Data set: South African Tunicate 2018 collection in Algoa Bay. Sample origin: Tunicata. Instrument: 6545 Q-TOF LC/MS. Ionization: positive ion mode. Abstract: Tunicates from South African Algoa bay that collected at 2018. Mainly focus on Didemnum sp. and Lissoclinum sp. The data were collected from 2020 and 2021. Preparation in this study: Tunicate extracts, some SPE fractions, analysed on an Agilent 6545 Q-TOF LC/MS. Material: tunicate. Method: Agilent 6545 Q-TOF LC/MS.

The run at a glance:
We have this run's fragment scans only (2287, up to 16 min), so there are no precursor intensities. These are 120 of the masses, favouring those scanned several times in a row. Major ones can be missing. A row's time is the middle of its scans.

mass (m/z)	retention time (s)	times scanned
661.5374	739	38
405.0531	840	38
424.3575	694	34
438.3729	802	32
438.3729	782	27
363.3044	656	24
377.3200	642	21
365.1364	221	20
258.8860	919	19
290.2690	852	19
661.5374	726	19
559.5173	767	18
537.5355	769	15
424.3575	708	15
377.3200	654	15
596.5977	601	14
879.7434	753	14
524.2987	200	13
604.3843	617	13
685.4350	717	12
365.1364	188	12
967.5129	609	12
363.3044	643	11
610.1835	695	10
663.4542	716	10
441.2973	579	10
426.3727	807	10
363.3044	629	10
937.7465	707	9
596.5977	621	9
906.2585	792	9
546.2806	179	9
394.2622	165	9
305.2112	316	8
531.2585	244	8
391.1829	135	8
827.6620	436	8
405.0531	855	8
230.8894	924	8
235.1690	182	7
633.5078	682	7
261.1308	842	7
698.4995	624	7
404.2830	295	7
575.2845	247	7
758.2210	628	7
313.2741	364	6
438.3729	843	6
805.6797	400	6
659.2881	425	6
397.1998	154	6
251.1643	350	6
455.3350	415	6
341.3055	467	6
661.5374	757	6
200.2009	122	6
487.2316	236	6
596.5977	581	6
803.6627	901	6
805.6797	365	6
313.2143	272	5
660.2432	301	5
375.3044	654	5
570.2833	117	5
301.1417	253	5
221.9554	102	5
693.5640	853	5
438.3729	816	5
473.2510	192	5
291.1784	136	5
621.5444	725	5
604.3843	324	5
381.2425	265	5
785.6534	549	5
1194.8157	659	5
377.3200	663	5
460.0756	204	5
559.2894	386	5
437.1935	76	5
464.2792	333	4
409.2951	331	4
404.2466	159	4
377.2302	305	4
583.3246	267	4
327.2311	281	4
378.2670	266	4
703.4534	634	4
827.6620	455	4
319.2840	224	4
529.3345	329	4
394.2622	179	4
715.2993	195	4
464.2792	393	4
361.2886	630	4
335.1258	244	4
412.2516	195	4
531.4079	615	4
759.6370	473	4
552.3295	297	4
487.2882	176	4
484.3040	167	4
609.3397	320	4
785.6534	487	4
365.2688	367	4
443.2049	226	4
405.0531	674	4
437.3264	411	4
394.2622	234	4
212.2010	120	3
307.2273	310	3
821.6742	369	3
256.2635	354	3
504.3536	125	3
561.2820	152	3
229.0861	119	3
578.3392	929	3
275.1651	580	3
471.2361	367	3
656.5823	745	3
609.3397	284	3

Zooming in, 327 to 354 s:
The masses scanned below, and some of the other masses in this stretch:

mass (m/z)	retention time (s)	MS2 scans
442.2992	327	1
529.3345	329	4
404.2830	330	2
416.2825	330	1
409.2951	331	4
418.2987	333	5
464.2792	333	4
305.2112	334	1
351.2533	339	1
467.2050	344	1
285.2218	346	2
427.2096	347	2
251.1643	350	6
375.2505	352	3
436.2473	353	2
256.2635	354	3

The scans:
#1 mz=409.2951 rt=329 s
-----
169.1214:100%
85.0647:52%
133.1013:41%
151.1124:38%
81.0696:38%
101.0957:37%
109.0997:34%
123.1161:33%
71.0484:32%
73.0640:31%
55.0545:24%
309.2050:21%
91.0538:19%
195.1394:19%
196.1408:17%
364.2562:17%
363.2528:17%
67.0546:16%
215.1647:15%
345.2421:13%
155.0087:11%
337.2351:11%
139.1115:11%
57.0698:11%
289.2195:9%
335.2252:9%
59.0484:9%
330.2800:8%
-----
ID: C24H41O5+; most likely C24H40O5 as [M+H]+. No structure assigned. Estimated probability 0.85.
Chance of each structure for C24H40O5 [M+H]+: 12% Butaprost, CCCC1(C(O)CC=CC2C(O)CC(=O)C2CCCCCCC(=O)OC)CCC1 | 4% OC1C2(CCCC13COC(C1CCCCC1)OC3)COC(C1CCCCC1)OC2 | 84% other
Assigned peaks: m/z 55.0545 C4H7+ | m/z 57.0698 C4H9+ | m/z 59.0484 C3H7O+ | m/z 67.0546 C5H7+ | m/z 71.0484 C4H7O+ | m/z 73.0640 C4H9O+ | m/z 81.0696 C6H9+ | m/z 85.0647 C5H9O+ | m/z 91.0538 C7H7+ | m/z 101.0957 C6H13O+ | m/z 123.1161 C9H15+ | m/z 133.1013 C10H13+ | m/z 139.1115 C9H15O+ | m/z 151.1124 C10H15O+ | m/z 169.1214 C10H17O2+ | m/z 215.1647 C12H23O3+ (loss of C12H18O2) | m/z 309.2050 C18H29O4+ (loss of C6H12O) | m/z 345.2421 C22H33O3+ | m/z 363.2528 C22H35O4+ (loss of C2H6O)

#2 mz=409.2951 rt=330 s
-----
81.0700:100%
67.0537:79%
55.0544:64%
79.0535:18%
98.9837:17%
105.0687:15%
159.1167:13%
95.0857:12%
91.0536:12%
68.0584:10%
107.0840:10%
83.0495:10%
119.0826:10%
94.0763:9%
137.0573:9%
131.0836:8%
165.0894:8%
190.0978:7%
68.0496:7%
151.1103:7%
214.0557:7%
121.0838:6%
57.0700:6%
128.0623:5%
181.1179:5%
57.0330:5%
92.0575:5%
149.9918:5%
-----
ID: Composition C24H41O5+; not identified further. Estimated probability 0.99.
Assigned peaks: m/z 55.0544 C4H7+ | m/z 57.0330 C3H5O+ | m/z 57.0700 C4H9+ | m/z 67.0537 C5H7+ | m/z 79.0535 C6H7+ | m/z 81.0700 C6H9+ | m/z 83.0495 C5H7O+ | m/z 91.0536 C7H7+ | m/z 95.0857 C7H11+ | m/z 159.1167 C12H15+

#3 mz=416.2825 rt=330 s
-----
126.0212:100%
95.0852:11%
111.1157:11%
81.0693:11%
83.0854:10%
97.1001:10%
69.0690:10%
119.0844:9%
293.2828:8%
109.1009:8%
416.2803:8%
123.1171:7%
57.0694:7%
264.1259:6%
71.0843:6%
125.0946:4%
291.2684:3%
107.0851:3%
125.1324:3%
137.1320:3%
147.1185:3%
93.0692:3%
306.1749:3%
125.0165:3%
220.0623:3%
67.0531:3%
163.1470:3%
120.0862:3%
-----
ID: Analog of FA 18:2 amide of taurine; mass difference +28.0313, +C2H4. That gives C22H41NO4S ([M+H]+). The formula is firmer than the structure.
Assigned peaks: m/z 57.0694 C4H9+ | m/z 69.0690 C5H9+ | m/z 81.0693 C6H9+ | m/z 83.0854 C6H11+ | m/z 93.0692 C7H9+ | m/z 95.0852 C7H11+ | m/z 107.0851 C8H11+ | m/z 109.1009 C8H13+ | m/z 123.1171 C9H15+ | m/z 125.1324 C9H17+ | m/z 126.0212 C2H8NO3S+ | m/z 137.1320 C10H17+ | m/z 291.2684 C20H35O+ (loss of C2H7NO3S) | m/z 416.2803 C22H42NO4S+ precursor

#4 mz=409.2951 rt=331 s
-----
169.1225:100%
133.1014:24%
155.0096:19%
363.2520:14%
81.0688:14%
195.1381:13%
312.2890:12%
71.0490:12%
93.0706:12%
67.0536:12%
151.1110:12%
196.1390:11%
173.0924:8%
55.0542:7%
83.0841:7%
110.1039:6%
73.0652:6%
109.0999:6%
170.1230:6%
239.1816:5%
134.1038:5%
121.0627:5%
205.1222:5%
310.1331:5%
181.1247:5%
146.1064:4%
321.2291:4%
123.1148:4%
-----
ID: Composition C24H41O5+; not identified further. Estimated probability 0.96.
Assigned peaks: m/z 55.0542 C4H7+ | m/z 67.0536 C5H7+ | m/z 71.0490 C4H7O+ | m/z 73.0652 C4H9O+ | m/z 81.0688 C6H9+ | m/z 93.0706 C7H9+ | m/z 133.1014 C10H13+ | m/z 151.1110 C10H15O+ | m/z 169.1225 C10H17O2+ | m/z 195.1381 C12H19O2+ | m/z 205.1222 C13H17O2+ | m/z 363.2520 C22H35O4+ (loss of C2H6O)

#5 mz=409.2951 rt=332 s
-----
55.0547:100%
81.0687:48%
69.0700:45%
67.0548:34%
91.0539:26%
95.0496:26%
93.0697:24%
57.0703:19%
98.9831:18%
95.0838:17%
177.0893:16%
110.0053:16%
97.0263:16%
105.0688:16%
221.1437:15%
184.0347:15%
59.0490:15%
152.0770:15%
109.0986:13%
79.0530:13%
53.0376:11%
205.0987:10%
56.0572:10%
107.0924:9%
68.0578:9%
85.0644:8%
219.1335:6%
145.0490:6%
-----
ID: Composition C24H41O5+; not identified further. Estimated probability 0.98.
Assigned peaks: m/z 53.0376 C4H5+ | m/z 55.0547 C4H7+ | m/z 57.0703 C4H9+ | m/z 59.0490 C3H7O+ | m/z 67.0548 C5H7+ | m/z 69.0700 C5H9+ | m/z 85.0644 C5H9O+ | m/z 91.0539 C7H7+ | m/z 93.0697 C7H9+ | m/z 95.0496 C6H7O+ | m/z 145.0490 C6H9O4+

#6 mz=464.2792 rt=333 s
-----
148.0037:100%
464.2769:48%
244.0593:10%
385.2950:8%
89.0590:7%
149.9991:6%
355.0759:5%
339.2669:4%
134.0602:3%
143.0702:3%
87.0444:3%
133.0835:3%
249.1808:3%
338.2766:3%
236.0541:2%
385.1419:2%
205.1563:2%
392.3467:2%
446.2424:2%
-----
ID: Ion formula probably C24H43NNaO4S+. A better scan would help confirm this. Estimated probability 0.88.
Assigned peaks: m/z 149.9991 C5H5NNaOS+ | m/z 339.2669 C22H36NaO+ (loss of C2H7NO3S) | m/z 464.2769 C24H43NNaO4S+ precursor

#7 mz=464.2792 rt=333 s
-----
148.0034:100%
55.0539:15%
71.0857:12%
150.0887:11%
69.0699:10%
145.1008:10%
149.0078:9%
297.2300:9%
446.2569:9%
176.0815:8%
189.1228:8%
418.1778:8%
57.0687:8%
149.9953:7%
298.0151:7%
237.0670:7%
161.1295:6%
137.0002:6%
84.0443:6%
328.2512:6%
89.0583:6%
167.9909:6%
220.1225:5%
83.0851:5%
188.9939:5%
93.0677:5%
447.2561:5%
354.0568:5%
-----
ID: Ion formula probably C24H43NNaO4S+. A better scan would help confirm this. Estimated probability 0.88.
Assigned peaks: m/z 55.0539 C4H7+ | m/z 69.0699 C5H9+ | m/z 71.0857 C5H11+ | m/z 83.0851 C6H11+ | m/z 84.0443 C4H6NO+ | m/z 145.1008 C11H13+ | m/z 150.0887 C7H13NNaO+ | m/z 447.2561 C24H40NaO4S+ (loss of NH3)

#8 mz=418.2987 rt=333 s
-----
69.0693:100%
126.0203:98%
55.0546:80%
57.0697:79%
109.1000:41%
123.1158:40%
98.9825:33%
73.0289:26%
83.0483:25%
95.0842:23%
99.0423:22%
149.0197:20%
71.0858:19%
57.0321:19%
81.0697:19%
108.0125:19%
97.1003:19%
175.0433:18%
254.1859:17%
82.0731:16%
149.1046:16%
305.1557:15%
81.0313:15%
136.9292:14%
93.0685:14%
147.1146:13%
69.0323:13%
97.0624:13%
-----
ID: A weak lead: FA 20:1 amide of taurine, C22H43NO4S, [M+H]+. Estimated probability 0.63.
Assigned peaks: m/z 55.0546 C4H7+ | m/z 57.0697 C4H9+ | m/z 69.0693 C5H9+ | m/z 71.0858 C5H11+ | m/z 73.0289 C3H5O2+ | m/z 81.0697 C6H9+ | m/z 83.0483 C5H7O+ | m/z 97.1003 C7H13+ | m/z 123.1158 C9H15+

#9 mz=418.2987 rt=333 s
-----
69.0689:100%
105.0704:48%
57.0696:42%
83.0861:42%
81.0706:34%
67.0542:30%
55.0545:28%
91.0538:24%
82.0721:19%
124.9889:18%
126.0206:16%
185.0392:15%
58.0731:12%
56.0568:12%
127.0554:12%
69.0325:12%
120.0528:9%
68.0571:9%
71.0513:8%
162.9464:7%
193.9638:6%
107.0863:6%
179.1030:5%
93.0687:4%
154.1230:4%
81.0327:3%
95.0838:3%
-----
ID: Ion formula probably C22H44NO4S+. Estimated probability 0.54.
Assigned peaks: m/z 55.0545 C4H7+ | m/z 57.0696 C4H9+ | m/z 67.0542 C5H7+ | m/z 69.0325 C4H5O+ | m/z 69.0689 C5H9+ | m/z 81.0706 C6H9+ | m/z 83.0861 C6H11+ | m/z 91.0538 C7H7+ | m/z 105.0704 C8H9+ | m/z 107.0863 C8H11+

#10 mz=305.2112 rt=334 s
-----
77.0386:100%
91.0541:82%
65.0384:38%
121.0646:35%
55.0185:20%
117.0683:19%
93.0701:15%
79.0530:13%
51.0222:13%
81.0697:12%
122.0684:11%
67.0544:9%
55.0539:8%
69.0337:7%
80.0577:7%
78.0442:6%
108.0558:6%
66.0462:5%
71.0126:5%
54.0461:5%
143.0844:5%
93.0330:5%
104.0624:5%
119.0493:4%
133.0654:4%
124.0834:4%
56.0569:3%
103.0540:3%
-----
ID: C19H29O3+; most likely C19H28O3 as [M+H]+. No structure assigned. Estimated probability 0.84.
Assigned peaks: m/z 51.0222 C4H3+ | m/z 55.0185 C3H3O+ | m/z 55.0539 C4H7+ | m/z 65.0384 C5H5+ | m/z 67.0544 C5H7+ | m/z 69.0337 C4H5O+ | m/z 71.0126 C3H3O2+ | m/z 77.0386 C6H5+ | m/z 81.0697 C6H9+ | m/z 91.0541 C7H7+ | m/z 93.0330 C6H5O+ | m/z 93.0701 C7H9+ | m/z 121.0646 C8H9O+ (loss of C11H20O2)

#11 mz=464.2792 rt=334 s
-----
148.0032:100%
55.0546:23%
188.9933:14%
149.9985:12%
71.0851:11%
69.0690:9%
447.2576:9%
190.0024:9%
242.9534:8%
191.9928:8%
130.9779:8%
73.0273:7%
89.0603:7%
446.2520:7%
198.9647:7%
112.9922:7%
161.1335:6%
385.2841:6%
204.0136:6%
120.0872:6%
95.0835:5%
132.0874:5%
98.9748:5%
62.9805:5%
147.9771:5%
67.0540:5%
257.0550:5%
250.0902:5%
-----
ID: Ion formula probably C24H43NNaO4S+. A better scan would help confirm this.

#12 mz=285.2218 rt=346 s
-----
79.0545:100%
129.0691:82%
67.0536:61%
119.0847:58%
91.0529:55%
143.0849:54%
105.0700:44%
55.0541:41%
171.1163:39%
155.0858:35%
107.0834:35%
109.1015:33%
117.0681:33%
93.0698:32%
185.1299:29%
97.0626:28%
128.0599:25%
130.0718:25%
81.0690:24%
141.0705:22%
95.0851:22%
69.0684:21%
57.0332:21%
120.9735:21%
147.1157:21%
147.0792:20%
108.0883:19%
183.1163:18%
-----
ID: Composition C20H29O+; not identified further. Estimated probability 0.99.
Assigned peaks: m/z 55.0541 C4H7+ | m/z 57.0332 C3H5O+ | m/z 67.0536 C5H7+ | m/z 79.0545 C6H7+ | m/z 81.0690 C6H9+ | m/z 93.0698 C7H9+ (loss of C13H20O) | m/z 95.0851 C7H11+ (loss of C13H18O) | m/z 105.0700 C8H9+ (loss of C12H20O) | m/z 109.1015 C8H13+ (loss of C12H16O) | m/z 119.0847 C9H11+ (loss of C11H18O) | m/z 129.0691 C10H9+ (loss of C10H20O) | m/z 141.0705 C11H9+ (loss of C9H20O) | m/z 143.0849 C11H11+ (loss of C9H18O) | m/z 155.0858 C12H11+ (loss of C8H18O) | m/z 171.1163 C13H15+ (loss of C7H14O) | m/z 183.1163 C14H15+ (loss of C6H14O)

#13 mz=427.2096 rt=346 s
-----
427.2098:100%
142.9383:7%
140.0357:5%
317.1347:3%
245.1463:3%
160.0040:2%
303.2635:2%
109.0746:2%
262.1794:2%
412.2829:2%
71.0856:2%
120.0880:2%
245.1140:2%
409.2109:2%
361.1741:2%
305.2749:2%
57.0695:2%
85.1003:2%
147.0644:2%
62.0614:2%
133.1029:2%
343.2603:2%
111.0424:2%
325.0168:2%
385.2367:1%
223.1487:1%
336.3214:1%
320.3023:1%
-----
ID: Ion formula probably C23H32NaO6+. A better scan would help confirm this.

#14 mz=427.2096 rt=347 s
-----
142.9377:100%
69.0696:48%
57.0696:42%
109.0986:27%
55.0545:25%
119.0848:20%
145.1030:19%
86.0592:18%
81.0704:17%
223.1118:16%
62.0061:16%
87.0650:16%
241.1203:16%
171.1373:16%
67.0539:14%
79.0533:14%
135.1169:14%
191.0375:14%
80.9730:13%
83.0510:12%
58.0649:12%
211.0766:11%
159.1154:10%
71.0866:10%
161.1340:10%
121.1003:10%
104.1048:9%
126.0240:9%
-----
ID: Ion formula probably C23H32NaO6+. Estimated probability 0.79.
Assigned peaks: m/z 55.0545 C4H7+ | m/z 57.0696 C4H9+ | m/z 67.0539 C5H7+ | m/z 69.0696 C5H9+ | m/z 79.0533 C6H7+ | m/z 81.0704 C6H9+ | m/z 119.0848 C9H11+ | m/z 121.1003 C9H13+ | m/z 135.1169 C10H15+ | m/z 171.1373 C10H19O2+ | m/z 223.1118 C16H15O+ | m/z 241.1203 C14H18NaO2+ (loss of C9H14O4)

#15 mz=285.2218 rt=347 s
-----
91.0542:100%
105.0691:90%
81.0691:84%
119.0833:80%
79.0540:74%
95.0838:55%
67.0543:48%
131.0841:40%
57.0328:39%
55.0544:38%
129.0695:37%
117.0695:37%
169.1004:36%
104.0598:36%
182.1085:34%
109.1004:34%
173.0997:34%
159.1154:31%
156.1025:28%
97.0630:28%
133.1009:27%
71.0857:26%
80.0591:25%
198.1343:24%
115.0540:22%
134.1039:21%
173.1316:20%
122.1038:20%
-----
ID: Composition C20H29O+; not identified further. Estimated probability 0.98.
Assigned peaks: m/z 55.0544 C4H7+ | m/z 57.0328 C3H5O+ | m/z 67.0543 C5H7+ | m/z 71.0857 C5H11+ | m/z 79.0540 C6H7+ | m/z 81.0691 C6H9+ | m/z 91.0542 C7H7+ (loss of C13H22O) | m/z 105.0691 C8H9+ (loss of C12H20O) | m/z 109.1004 C8H13+ (loss of C12H16O) | m/z 115.0540 C9H7+ (loss of C11H22O) | m/z 117.0695 C9H9+ (loss of C11H20O) | m/z 129.0695 C10H9+ (loss of C10H20O) | m/z 133.1009 C10H13+ (loss of C10H16O) | m/z 169.1004 C13H13+ (loss of C7H16O) | m/z 173.1316 C13H17+ (loss of C7H12O) | m/z 182.1085 C14H14+•

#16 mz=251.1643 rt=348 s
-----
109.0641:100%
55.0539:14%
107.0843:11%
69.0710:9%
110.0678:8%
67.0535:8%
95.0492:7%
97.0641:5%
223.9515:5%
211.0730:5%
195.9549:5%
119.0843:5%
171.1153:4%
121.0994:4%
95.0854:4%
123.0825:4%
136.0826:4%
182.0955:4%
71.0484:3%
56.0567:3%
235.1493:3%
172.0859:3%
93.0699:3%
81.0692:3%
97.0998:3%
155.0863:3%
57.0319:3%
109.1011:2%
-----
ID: C15H23O3+; most likely C15H22O3 as [M+H]+. No structure assigned. Estimated probability 0.83.
Assigned peaks: m/z 55.0539 C4H7+ (loss of C11H16O3) | m/z 67.0535 C5H7+ (loss of C10H16O3) | m/z 95.0492 C6H7O+ (loss of C9H16O2) | m/z 97.0641 C6H9O+ (loss of C9H14O2) | m/z 109.0641 C7H9O+ (loss of C8H14O2)

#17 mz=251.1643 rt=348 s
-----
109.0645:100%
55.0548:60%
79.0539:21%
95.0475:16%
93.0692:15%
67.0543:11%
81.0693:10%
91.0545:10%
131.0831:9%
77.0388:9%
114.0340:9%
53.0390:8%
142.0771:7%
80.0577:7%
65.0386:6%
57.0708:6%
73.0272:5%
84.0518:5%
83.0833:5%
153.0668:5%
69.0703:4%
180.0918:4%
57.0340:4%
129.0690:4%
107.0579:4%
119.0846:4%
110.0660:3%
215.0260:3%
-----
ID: Composition C15H23O3+; not identified further. Estimated probability 1.00.
Chance of each structure for C15H22O3 [M+H]+: 6% Warburganal, CC1(C)CCCC2(C)C1CC=C(C=O)C2(O)C=O | 4% 5-dehydro-6-demethoxyfumagillol, CC(C)=CCC1OC1(C)C1CC(=O)CCC12CO2 | 90% other
Assigned peaks: m/z 53.0390 C4H5+ (loss of C11H18O3) | m/z 55.0548 C4H7+ (loss of C11H16O3) | m/z 57.0340 C3H5O+ (loss of C12H18O2) | m/z 57.0708 C4H9+ (loss of C11H14O3) | m/z 65.0386 C5H5+ (loss of C10H18O3) | m/z 67.0543 C5H7+ (loss of C10H16O3) | m/z 69.0703 C5H9+ (loss of C10H14O3) | m/z 77.0388 C6H5+ (loss of C9H18O3) | m/z 79.0539 C6H7+ (loss of C9H16O3) | m/z 81.0693 C6H9+ (loss of C9H14O3) | m/z 91.0545 C7H7+ (loss of C8H16O3) | m/z 93.0692 C7H9+ (loss of C8H14O3) | m/z 109.0645 C7H9O+ (loss of C8H14O2) | m/z 129.0690 C10H9+

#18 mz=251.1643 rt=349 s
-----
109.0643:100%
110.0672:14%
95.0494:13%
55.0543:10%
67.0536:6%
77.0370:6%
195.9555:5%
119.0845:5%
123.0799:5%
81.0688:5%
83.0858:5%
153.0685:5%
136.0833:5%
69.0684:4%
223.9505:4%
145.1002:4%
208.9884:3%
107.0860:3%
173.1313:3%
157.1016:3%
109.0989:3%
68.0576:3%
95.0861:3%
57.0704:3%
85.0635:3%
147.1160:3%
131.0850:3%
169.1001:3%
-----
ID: C15H23O3+; most likely C15H22O3 as [M+H]+. No structure assigned. Estimated probability 0.83.
Assigned peaks: m/z 55.0543 C4H7+ (loss of C11H16O3) | m/z 67.0536 C5H7+ (loss of C10H16O3) | m/z 83.0858 C6H11+ (loss of C9H12O3) | m/z 95.0494 C6H7O+ (loss of C9H16O2) | m/z 109.0643 C7H9O+ (loss of C8H14O2) | m/z 119.0845 C9H11+ (loss of C6H12O3) | m/z 123.0799 C8H11O+ (loss of C7H12O2)

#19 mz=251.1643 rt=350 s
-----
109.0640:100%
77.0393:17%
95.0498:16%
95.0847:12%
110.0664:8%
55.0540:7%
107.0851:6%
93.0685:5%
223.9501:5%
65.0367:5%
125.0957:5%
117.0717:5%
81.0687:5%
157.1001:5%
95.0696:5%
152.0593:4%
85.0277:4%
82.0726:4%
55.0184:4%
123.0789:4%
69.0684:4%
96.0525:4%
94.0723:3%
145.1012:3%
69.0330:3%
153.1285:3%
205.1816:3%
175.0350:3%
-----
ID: Composition C15H23O3+; not identified further. Estimated probability 0.99.
Assigned peaks: m/z 55.0184 C3H3O+ (loss of C12H20O2) | m/z 55.0540 C4H7+ (loss of C11H16O3) | m/z 77.0393 C6H5+ (loss of C9H18O3) | m/z 85.0277 C4H5O2+ (loss of C11H18O) | m/z 95.0498 C6H7O+ (loss of C9H16O2) | m/z 95.0847 C7H11+ (loss of C8H12O3) | m/z 107.0851 C8H11+ (loss of C7H12O3) | m/z 109.0640 C7H9O+ (loss of C8H14O2) | m/z 125.0957 C8H13O+ (loss of C7H10O2) | m/z 157.1001 C12H13+

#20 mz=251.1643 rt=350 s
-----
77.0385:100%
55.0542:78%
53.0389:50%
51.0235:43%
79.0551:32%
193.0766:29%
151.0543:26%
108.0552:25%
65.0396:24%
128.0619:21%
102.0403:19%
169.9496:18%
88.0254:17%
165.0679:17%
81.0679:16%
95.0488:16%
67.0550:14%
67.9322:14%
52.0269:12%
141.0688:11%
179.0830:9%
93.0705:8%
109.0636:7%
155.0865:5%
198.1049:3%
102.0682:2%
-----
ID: Composition C15H23O3+; not identified further. Estimated probability 1.00.
Assigned peaks: m/z 51.0235 C4H3+ | m/z 53.0389 C4H5+ (loss of C11H18O3) | m/z 55.0542 C4H7+ (loss of C11H16O3) | m/z 67.0550 C5H7+ (loss of C10H16O3) | m/z 77.0385 C6H5+ (loss of C9H18O3) | m/z 79.0551 C6H7+ (loss of C9H16O3) | m/z 93.0705 C7H9+ (loss of C8H14O3) | m/z 95.0488 C6H7O+ (loss of C9H16O2) | m/z 128.0619 C10H8+•

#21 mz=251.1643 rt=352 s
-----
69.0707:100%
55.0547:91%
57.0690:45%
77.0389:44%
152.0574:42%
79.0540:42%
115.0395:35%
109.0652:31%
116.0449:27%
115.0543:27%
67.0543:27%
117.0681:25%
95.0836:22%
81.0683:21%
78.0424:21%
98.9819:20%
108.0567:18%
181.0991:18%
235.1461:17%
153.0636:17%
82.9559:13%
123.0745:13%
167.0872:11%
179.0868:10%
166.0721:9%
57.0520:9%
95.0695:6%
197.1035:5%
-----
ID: Composition C15H23O3+; not identified further. Estimated probability 0.99.
Assigned peaks: m/z 55.0547 C4H7+ (loss of C11H16O3) | m/z 57.0690 C4H9+ (loss of C11H14O3) | m/z 67.0543 C5H7+ (loss of C10H16O3) | m/z 69.0707 C5H9+ (loss of C10H14O3) | m/z 77.0389 C6H5+ (loss of C9H18O3) | m/z 79.0540 C6H7+ (loss of C9H16O3) | m/z 108.0567 C7H8O+• | m/z 109.0652 C7H9O+ (loss of C8H14O2) | m/z 115.0395 C5H7O3+ (loss of C10H16) | m/z 115.0543 C9H7+

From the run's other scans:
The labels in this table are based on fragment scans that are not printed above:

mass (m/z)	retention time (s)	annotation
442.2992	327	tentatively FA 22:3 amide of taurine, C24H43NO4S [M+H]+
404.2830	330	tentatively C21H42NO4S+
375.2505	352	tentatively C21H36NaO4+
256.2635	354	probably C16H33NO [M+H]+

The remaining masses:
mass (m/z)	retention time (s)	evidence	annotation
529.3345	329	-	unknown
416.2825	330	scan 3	probably C22H41NO4S [M+H]+
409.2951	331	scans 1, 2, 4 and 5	probably C24H40O5 [M+H]+
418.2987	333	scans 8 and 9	tentatively FA 20:1 amide of taurine, C22H43NO4S [M+H]+
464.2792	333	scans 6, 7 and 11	tentatively C24H43NNaO4S+
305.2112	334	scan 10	probably C19H28O3 [M+H]+
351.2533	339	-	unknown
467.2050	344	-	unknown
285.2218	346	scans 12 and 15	C20H29O+
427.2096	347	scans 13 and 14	tentatively C23H32NaO6+, in a PEG-type series, so probably a contaminant
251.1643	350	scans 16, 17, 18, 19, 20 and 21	probably C15H22O3 [M+H]+
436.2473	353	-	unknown